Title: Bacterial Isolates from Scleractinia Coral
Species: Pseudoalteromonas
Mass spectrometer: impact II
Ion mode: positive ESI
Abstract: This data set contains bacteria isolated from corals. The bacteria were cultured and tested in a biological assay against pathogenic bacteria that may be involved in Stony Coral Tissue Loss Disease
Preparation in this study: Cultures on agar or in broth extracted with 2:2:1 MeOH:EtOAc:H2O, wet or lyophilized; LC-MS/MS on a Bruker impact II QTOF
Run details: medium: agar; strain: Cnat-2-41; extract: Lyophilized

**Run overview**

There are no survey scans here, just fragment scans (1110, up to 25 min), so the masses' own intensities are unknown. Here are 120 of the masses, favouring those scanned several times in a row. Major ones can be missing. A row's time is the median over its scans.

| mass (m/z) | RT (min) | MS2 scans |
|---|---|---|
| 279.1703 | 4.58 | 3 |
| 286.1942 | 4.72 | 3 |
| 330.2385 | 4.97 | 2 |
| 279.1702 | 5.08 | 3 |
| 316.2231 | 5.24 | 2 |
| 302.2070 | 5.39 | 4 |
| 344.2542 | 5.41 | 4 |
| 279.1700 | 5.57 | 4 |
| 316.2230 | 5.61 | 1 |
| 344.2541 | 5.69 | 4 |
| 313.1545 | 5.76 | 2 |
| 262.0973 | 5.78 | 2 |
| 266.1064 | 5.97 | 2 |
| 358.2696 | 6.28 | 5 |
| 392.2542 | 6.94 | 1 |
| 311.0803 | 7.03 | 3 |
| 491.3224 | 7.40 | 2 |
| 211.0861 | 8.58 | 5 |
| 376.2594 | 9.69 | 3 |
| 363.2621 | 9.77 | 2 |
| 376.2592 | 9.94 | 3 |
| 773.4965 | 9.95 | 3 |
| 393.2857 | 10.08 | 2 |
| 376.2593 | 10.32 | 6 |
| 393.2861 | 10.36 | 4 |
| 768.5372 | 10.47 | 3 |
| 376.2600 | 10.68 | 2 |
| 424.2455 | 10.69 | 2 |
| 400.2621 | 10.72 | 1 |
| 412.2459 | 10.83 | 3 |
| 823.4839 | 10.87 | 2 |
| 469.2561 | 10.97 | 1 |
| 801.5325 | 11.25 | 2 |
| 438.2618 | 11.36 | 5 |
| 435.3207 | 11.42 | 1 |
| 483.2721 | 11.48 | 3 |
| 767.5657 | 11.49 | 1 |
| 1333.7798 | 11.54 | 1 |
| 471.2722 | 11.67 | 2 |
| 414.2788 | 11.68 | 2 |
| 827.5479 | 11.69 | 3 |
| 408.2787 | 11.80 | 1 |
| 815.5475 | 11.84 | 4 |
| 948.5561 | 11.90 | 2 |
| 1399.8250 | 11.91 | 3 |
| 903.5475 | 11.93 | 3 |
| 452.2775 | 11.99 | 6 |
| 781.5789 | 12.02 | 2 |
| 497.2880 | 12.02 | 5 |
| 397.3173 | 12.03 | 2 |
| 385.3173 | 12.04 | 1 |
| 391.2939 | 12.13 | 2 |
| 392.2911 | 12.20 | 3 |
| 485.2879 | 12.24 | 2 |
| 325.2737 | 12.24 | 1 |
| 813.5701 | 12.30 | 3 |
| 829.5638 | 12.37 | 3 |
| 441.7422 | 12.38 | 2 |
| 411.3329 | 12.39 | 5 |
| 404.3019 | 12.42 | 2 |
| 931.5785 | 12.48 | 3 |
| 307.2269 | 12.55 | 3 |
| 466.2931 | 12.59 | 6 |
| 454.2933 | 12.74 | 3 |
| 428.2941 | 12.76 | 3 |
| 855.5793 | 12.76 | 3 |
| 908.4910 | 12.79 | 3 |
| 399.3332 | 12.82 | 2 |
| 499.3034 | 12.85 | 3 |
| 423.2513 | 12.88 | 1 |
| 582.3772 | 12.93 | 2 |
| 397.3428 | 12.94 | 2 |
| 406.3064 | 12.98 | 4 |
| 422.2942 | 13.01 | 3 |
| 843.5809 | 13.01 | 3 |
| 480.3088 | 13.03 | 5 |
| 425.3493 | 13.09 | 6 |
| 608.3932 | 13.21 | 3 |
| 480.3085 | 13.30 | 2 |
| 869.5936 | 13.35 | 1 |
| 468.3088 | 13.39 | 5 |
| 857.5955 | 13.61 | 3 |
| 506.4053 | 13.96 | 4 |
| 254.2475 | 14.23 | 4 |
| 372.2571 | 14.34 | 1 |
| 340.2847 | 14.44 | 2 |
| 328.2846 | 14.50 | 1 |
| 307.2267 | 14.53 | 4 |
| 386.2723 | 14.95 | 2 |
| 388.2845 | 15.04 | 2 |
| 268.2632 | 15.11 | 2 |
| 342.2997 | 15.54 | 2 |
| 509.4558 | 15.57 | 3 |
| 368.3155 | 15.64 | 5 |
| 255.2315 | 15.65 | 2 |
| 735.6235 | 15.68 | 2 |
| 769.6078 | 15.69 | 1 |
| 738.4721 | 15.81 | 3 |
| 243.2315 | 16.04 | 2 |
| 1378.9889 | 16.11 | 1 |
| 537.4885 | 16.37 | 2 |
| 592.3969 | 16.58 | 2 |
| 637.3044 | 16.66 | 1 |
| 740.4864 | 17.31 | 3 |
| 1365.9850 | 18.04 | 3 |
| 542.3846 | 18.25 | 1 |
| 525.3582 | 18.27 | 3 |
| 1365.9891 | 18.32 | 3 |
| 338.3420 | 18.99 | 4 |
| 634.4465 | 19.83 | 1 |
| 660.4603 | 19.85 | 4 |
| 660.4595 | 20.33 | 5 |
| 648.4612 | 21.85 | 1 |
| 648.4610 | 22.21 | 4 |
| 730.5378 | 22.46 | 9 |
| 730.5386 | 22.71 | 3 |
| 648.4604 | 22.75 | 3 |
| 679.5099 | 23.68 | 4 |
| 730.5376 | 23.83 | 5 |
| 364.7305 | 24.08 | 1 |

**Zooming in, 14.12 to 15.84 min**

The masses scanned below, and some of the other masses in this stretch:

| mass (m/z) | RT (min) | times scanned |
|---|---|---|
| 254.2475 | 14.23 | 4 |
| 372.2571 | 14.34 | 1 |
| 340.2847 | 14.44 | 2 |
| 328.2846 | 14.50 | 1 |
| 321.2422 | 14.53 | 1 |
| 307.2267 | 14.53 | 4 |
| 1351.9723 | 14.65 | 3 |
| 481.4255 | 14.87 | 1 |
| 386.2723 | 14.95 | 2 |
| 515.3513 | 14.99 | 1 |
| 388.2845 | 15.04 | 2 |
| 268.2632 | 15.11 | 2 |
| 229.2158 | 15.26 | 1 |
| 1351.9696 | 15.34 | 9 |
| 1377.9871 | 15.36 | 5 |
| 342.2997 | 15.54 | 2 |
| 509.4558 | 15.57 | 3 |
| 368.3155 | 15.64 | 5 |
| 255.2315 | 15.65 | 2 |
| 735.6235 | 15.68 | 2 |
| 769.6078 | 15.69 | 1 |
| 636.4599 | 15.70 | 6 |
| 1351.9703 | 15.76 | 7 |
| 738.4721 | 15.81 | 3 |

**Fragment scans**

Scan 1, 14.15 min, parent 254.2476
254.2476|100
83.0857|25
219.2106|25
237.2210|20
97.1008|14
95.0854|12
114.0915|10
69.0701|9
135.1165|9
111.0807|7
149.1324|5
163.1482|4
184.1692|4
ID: Ion formula C16H32NO+; adduct and structure open. Confidence 0.99.
Assigned peaks: 69.0701 C5H9+; 83.0857 C6H11+; 95.0854 C7H11+; 97.1008 C7H13+; 111.0807 C7H11O+; 114.0915 C6H12NO+; 135.1165 C10H15+; 184.1692 C11H22NO+; 219.2106 C16H27+; 237.2210 C16H29O+; 254.2476 C16H32NO+ precursor

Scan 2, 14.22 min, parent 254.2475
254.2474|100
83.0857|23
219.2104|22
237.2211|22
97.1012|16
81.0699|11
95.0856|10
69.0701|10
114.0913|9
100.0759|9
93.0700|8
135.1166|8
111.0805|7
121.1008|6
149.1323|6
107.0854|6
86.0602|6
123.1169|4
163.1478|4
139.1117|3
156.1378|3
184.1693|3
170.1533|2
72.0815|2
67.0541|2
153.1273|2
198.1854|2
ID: Ion C16H32NO+, likely [M+H]+ of C16H31NO; structure open. Confidence 0.73. Class: Fatty Acyls.
Assigned peaks: 67.0541 C5H7+; 69.0701 C5H9+; 72.0815 C4H10N+; 81.0699 C6H9+; 83.0857 C6H11+; 86.0602 C4H8NO+; 93.0700 C7H9+; 95.0856 C7H11+; 97.1012 C7H13+; 100.0759 C5H10NO+; 107.0854 C8H11+; 111.0805 C7H11O+; 114.0913 C6H12NO+; 121.1008 C9H13+; 123.1169 C9H15+; 135.1166 C10H15+; 139.1117 C9H15O+; 153.1273 C10H17O+; 156.1378 C9H18NO+; 170.1533 C10H20NO+; 184.1693 C11H22NO+; 198.1854 C12H24NO+; 219.2104 C16H27+; 237.2211 C16H29O+; 254.2474 C16H32NO+ precursor

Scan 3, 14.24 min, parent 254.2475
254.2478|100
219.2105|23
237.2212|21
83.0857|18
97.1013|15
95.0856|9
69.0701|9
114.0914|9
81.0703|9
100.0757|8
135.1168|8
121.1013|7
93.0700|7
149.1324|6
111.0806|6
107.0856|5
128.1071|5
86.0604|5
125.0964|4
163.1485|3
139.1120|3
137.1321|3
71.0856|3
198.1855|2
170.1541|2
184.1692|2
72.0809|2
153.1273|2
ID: Ion C16H32NO+, likely [M+H]+ of C16H31NO; structure open. Confidence 0.77.
Assigned peaks: 69.0701 C5H9+; 71.0856 C5H11+; 72.0809 C4H10N+; 81.0703 C6H9+; 83.0857 C6H11+; 86.0604 C4H8NO+; 93.0700 C7H9+; 95.0856 C7H11+; 97.1013 C7H13+; 100.0757 C5H10NO+; 107.0856 C8H11+; 111.0806 C7H11O+; 114.0914 C6H12NO+; 121.1013 C9H13+; 125.0964 C8H13O+; 128.1071 C7H14NO+; 135.1168 C10H15+; 137.1321 C10H17+; 139.1120 C9H15O+; 153.1273 C10H17O+; 170.1541 C10H20NO+; 184.1692 C11H22NO+; 198.1855 C12H24NO+; 219.2105 C16H27+; 237.2212 C16H29O+; 254.2478 C16H32NO+ precursor

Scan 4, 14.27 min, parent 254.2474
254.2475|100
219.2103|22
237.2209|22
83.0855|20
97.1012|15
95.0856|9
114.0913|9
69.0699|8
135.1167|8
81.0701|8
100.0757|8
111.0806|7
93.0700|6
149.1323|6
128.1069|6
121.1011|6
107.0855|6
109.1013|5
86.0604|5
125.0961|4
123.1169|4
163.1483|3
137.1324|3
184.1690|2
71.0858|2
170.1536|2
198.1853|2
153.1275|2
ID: Ion C16H32NO+, likely [M+H]+ of C16H31NO; structure open. Confidence 0.73. Class: Fatty Acyls.
Assigned peaks: 69.0699 C5H9+; 71.0858 C5H11+; 81.0701 C6H9+; 83.0855 C6H11+; 86.0604 C4H8NO+; 93.0700 C7H9+; 95.0856 C7H11+; 97.1012 C7H13+; 100.0757 C5H10NO+; 107.0855 C8H11+; 109.1013 C8H13+; 111.0806 C7H11O+; 114.0913 C6H12NO+; 121.1011 C9H13+; 123.1169 C9H15+; 125.0961 C8H13O+; 128.1069 C7H14NO+; 135.1167 C10H15+; 137.1324 C10H17+; 153.1275 C10H17O+; 170.1536 C10H20NO+; 184.1690 C11H22NO+; 198.1853 C12H24NO+; 219.2103 C16H27+; 237.2209 C16H29O+; 254.2475 C16H32NO+ precursor

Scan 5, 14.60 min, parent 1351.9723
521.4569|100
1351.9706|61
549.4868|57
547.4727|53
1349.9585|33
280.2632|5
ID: Tentative composition C72H141N2O16P2+. This ion alone may not settle the call. Much of the strong signal is not assigned to this ion.

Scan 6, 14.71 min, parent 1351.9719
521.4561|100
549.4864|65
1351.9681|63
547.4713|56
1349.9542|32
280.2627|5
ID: Tentative composition C72H141N2O16P2+. This ion alone may not settle the call. Much of the strong signal is not assigned to this ion.

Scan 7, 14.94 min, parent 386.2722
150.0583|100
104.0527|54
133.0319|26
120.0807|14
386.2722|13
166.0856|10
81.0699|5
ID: Likely the lipid FA 16:1 amide of methionine (C21H39NO3S, [M+H]+). Confidence 0.80.
Assigned peaks: 81.0699 C6H9+; 104.0527 C4H10NS+; 120.0807 C8H10N+; 133.0319 C5H9O2S+; 150.0583 C5H12NO2S+; 166.0856 C9H12NO2+; 386.2722 C21H40NO3S+ precursor

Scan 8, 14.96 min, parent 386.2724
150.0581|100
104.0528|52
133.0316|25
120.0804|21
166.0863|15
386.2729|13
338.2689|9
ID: Likely the lipid FA 16:1 amide of methionine (C21H39NO3S, [M+H]+). Confidence 0.80.
Assigned peaks: 104.0528 C4H10NS+; 120.0804 C8H10N+; 133.0316 C5H9O2S+; 150.0581 C5H12NO2S+; 166.0863 C9H12NO2+; 338.2689 C20H36NO3+; 386.2729 C21H40NO3S+ precursor

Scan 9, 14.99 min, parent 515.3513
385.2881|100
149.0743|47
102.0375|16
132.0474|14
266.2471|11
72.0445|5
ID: Ion C27H51N2O5S+, likely [M+H]+ of C27H50N2O5S; structure open. Confidence 0.85. Class: Fatty Acyls.
Assigned peaks: 72.0445 C3H6NO+; 102.0375 C4H8NS+; 132.0474 C5H10NOS+; 149.0743 C5H13N2OS+; 266.2471 C17H32NO+; 385.2881 C21H41N2O2S+
Chance of each structure for C27H50N2O5S [M+H]+: CCCCCCC=CCCCCCCCC(=O)SCCNC(=O)CCNC(=O)C(O)C(C)(C)CO (in silico), p=17%; not listed, p=83%

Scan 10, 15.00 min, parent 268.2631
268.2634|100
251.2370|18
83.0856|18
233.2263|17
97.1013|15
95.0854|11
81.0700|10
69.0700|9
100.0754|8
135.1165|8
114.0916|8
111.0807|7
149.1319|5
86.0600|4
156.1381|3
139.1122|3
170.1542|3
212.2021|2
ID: A weak lead: FA 17:1 amide, C17H33NO, [M+H]+. Confidence 0.52.
Assigned peaks: 69.0700 C5H9+; 81.0700 C6H9+; 83.0856 C6H11+; 86.0600 C4H8NO+; 95.0854 C7H11+; 97.1013 C7H13+; 100.0754 C5H10NO+; 111.0807 C7H11O+; 114.0916 C6H12NO+; 135.1165 C10H15+; 139.1122 C9H15O+; 156.1381 C9H18NO+; 170.1542 C10H20NO+; 233.2263 C17H29+; 251.2370 C17H31O+; 268.2634 C17H34NO+ precursor

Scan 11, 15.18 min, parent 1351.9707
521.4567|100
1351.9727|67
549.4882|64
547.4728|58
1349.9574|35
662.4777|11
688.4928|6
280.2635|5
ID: Tentative composition C72H141N2O16P2+. This ion alone may not settle the call. Much of the strong signal is not assigned to this ion.

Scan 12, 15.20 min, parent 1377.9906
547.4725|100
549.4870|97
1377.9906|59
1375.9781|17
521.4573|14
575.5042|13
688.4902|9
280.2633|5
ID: Tentative composition C72H144N2NaO16P2+. This ion alone may not settle the call. Much of the strong signal is not assigned to this ion.

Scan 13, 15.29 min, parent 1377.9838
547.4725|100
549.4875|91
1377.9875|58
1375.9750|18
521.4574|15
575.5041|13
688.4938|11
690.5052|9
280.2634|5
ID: Tentative composition C72H144N2NaO16P2+. This ion alone may not settle the call. Much of the strong signal is not assigned to this ion.

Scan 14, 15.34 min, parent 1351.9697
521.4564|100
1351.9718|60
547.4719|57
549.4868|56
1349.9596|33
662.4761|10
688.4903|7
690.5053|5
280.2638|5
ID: Tentative composition C72H141N2O16P2+. This ion alone may not settle the call. Much of the strong signal is not assigned to this ion.

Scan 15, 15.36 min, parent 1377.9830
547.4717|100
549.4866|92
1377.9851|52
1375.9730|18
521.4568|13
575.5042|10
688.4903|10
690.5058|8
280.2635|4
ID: Tentative composition C72H144N2NaO16P2+. This ion alone may not settle the call. Much of the strong signal is not assigned to this ion.

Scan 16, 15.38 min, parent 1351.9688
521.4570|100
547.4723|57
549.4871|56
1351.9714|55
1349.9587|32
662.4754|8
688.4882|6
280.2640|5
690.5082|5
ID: Tentative composition C72H141N2O16P2+. This ion alone may not settle the call. Much of the strong signal is not assigned to this ion.

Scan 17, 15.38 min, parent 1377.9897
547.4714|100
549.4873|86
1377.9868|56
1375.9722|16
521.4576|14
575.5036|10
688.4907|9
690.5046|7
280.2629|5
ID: Tentative composition C72H144N2NaO16P2+. This ion alone may not settle the call. Much of the strong signal is not assigned to this ion.

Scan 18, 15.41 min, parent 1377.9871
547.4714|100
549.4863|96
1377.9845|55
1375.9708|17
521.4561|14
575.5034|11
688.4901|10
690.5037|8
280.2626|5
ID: Tentative composition C72H144N2NaO16P2+. This ion alone may not settle the call. Much of the strong signal is not assigned to this ion.

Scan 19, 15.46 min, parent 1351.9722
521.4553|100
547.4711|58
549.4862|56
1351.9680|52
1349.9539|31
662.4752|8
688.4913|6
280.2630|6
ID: Tentative composition C72H141N2O16P2+. This ion alone may not settle the call. Much of the strong signal is not assigned to this ion.

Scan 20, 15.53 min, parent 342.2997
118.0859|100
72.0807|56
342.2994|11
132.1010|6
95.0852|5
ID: Tentatively 2-(pentadecanoylamino)pentanoic acid, CCCCCCCCCCCCCCC(=O)NC(CCC)C(=O)O or a related isomer (C20H39NO3, [M+H]+). Confidence 0.52. Class: Carboxylic acids and derivatives.
Assigned peaks: 72.0807 C4H10N+; 95.0852 C7H11+; 118.0859 C5H12NO2+; 132.1010 C6H14NO2+; 342.2994 C20H40NO3+ precursor
Chance of each structure for C20H39NO3 [M+H]+: 2-(pentadecanoylamino)pentanoic acid, CCCCCCCCCCCCCCC(=O)NC(CCC)C(=O)O, p=35%; not listed, p=65%

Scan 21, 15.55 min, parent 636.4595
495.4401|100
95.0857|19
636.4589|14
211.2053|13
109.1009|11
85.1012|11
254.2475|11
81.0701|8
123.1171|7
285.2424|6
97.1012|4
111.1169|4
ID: [M+H]+ of PE 28:0, C33H66NO8P (rule-based lipid annotation).
Assigned peaks: 81.0701 C6H9+; 85.1012 C6H13+; 95.0857 C7H11+; 97.1012 C7H13+; 109.1009 C8H13+; 111.1169 C8H15+; 123.1171 C9H15+; 211.2053 C14H27O+; 254.2475 C16H32NO+; 285.2424 C17H33O3+; 495.4401 C31H59O4+; 636.4589 C33H67NO8P+ precursor

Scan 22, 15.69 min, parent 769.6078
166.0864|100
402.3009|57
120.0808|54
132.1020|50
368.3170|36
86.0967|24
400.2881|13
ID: Fragments with one fitting formula: 132.1020 C6H14NO2+, 120.0808 C8H10N+, 86.0967 C5H12N+. Commonly read as 120.0808 (phenylalanine immonium), 86.0967 (leucine or isoleucine immonium), though other structures fit. Formula: undetermined. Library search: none.

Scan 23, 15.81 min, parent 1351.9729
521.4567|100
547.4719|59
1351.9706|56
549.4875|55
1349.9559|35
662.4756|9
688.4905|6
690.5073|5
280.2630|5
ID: Tentative composition C72H141N2O16P2+. This ion alone may not settle the call. Much of the strong signal is not assigned to this ion.

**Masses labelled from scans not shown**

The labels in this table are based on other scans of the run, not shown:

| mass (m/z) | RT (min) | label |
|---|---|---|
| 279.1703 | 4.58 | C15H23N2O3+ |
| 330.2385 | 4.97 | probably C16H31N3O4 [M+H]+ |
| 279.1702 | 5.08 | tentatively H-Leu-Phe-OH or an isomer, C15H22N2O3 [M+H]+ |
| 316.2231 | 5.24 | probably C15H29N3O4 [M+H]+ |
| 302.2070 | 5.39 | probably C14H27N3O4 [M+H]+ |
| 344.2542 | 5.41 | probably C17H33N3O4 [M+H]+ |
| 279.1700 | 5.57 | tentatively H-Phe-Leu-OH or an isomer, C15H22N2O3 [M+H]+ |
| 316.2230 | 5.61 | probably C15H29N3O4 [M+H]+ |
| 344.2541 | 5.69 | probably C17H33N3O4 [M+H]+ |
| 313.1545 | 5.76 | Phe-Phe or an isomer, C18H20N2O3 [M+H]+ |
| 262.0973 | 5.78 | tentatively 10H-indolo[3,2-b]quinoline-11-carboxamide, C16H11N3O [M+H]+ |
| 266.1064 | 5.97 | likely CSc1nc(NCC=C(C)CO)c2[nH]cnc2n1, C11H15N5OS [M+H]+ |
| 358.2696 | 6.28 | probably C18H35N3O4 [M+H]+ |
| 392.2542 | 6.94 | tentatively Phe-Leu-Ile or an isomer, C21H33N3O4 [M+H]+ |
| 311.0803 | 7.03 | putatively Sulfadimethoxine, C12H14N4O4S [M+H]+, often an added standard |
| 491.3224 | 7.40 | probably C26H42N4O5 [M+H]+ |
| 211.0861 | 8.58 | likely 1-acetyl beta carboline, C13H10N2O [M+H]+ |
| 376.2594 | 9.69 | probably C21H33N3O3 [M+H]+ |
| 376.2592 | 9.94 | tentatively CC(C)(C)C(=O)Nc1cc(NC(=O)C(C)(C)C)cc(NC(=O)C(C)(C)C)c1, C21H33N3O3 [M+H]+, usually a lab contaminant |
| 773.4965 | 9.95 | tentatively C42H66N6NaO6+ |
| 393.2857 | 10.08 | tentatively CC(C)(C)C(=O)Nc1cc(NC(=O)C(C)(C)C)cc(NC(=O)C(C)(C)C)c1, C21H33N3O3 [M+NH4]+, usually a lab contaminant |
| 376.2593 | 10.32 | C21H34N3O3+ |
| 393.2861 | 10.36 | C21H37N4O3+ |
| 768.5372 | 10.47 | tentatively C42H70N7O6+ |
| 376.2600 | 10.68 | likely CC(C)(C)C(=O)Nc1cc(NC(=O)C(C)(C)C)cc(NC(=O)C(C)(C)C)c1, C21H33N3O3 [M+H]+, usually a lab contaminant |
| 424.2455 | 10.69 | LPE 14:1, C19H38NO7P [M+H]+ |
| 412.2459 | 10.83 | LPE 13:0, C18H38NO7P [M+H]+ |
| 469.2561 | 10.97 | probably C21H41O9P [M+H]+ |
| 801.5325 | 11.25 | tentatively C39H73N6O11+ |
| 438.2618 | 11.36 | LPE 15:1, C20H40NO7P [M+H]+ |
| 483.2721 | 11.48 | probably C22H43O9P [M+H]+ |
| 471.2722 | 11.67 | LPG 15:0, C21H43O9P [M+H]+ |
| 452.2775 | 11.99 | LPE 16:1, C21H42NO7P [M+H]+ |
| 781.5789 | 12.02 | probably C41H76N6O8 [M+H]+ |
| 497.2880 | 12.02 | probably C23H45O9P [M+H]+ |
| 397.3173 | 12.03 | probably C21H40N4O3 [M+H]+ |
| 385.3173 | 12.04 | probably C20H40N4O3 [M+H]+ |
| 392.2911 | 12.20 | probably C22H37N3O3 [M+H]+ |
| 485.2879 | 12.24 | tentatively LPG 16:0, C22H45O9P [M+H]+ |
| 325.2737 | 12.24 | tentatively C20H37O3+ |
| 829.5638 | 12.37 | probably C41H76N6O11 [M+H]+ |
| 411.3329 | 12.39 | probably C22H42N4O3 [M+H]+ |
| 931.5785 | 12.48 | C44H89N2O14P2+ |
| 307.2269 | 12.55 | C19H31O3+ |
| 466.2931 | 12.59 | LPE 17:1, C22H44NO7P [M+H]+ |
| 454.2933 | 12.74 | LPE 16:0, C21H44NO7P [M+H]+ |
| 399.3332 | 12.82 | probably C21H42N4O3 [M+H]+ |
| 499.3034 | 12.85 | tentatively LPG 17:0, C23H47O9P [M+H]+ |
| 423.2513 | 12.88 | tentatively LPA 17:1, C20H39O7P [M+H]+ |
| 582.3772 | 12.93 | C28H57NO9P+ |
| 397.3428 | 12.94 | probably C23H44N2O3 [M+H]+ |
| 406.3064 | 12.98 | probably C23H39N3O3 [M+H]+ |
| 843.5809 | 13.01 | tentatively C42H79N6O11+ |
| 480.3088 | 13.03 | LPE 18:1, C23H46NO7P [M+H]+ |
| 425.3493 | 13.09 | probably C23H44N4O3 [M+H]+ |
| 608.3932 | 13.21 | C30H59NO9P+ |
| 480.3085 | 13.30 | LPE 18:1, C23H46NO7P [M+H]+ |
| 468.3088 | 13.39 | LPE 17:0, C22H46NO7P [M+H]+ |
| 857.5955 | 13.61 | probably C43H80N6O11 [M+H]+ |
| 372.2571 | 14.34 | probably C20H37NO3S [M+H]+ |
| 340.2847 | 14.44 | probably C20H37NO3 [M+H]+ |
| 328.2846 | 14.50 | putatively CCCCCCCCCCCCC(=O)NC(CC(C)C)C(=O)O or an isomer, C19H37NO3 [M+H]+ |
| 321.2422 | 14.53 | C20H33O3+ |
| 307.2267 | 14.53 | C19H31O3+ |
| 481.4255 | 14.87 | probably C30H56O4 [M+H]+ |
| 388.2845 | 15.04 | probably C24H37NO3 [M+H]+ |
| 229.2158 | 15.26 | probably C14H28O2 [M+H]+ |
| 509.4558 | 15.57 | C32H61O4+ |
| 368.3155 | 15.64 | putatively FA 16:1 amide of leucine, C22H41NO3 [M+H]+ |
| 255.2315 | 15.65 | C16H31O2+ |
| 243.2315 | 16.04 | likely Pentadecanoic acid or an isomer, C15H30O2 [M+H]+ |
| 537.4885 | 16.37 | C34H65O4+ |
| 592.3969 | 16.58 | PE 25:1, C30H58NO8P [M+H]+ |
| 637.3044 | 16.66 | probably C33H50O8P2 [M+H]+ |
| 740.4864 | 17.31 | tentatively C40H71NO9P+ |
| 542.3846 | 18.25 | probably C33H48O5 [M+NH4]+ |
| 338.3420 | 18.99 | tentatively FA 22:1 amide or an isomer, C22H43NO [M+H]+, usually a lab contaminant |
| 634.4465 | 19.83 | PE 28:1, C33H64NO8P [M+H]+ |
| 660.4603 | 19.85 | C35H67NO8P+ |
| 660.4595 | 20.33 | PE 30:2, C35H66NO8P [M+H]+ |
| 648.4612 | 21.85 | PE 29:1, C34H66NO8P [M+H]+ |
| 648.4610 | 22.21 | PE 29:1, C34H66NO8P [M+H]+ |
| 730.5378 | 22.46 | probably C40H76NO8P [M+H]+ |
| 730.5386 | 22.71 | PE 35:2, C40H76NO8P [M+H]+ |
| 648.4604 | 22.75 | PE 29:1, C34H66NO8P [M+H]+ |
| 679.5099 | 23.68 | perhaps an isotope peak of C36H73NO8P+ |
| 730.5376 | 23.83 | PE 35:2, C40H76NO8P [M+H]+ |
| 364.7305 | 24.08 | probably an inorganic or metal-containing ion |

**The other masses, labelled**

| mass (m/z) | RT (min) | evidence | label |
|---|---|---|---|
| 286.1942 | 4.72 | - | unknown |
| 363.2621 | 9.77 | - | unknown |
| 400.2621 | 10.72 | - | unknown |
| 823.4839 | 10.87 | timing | probably [2M+H]+ of the molecule that gives 412.2459 (LPE 13:0) |
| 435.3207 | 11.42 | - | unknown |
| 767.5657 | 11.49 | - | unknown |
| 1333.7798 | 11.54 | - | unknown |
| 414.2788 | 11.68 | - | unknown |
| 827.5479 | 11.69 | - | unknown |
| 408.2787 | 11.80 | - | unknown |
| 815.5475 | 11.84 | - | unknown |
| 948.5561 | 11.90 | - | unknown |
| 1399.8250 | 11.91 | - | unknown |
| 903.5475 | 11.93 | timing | probably [2M+H]+ of the molecule that gives 452.2775 (LPE 16:1) |
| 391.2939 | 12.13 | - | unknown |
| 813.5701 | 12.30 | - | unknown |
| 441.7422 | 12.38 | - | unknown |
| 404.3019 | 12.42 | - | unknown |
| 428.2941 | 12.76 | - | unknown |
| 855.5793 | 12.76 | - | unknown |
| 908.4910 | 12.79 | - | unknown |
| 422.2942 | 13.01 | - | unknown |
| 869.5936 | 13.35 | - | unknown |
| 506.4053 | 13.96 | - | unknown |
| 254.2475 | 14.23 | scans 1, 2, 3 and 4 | probably C16H31NO [M+H]+ |
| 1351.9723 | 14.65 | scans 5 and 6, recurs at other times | tentatively C72H141N2O16P2+ (the spectrum may be mixed) (perhaps background, or a peak's tail) |
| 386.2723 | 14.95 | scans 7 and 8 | likely FA 16:1 amide of methionine, C21H39NO3S [M+H]+ |
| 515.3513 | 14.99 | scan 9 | probably C27H50N2O5S [M+H]+ |
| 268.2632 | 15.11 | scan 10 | tentatively FA 17:1 amide, C17H33NO [M+H]+, usually a lab contaminant |
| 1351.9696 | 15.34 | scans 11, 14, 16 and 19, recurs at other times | tentatively C72H141N2O16P2+ (the spectrum may be mixed) (perhaps background, or a peak's tail) |
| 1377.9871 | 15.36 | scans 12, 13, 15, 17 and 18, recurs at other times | tentatively C72H144N2NaO16P2+ (the spectrum may be mixed) (perhaps background, or a peak's tail) |
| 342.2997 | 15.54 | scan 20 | tentatively 2-(pentadecanoylamino)pentanoic acid or an isomer, C20H39NO3 [M+H]+ |
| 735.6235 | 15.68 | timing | probably [2M+H]+ of the molecule that gives 368.3155 (putatively FA 16:1 amide of leucine) |
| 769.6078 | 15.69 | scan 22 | unknown |
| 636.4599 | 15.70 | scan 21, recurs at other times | PE 28:0, C33H66NO8P [M+H]+ (perhaps background, or a peak's tail) |
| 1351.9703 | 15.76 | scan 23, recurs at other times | tentatively C72H141N2O16P2+ (the spectrum may be mixed) (perhaps background, or a peak's tail) |
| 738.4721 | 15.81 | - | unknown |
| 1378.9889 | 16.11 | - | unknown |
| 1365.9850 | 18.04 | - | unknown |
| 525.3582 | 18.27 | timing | probably [M+H]+ of the molecule that gives 542.3846 (C33H48O5) |
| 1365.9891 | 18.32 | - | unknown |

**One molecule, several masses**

- At 10.83 min, 2 masses probably come from one molecule, LPE 13:0 (C18H38NO7P): 412.2459 [M+H]+ and 823.4839 [2M+H]+.
- At 11.99 min, 2 masses probably come from one molecule, LPE 16:1 (C21H42NO7P): 452.2775 [M+H]+ and 903.5475 [2M+H]+.
- At 15.64 min, 2 masses probably come from one molecule, putatively FA 16:1 amide of leucine (C22H41NO3): 368.3155 [M+H]+ and 735.6235 [2M+H]+.
- At 18.25 min, 2 masses probably come from one molecule, C33H48O5: 542.3846 [M+NH4]+ and 525.3582 [M+H]+.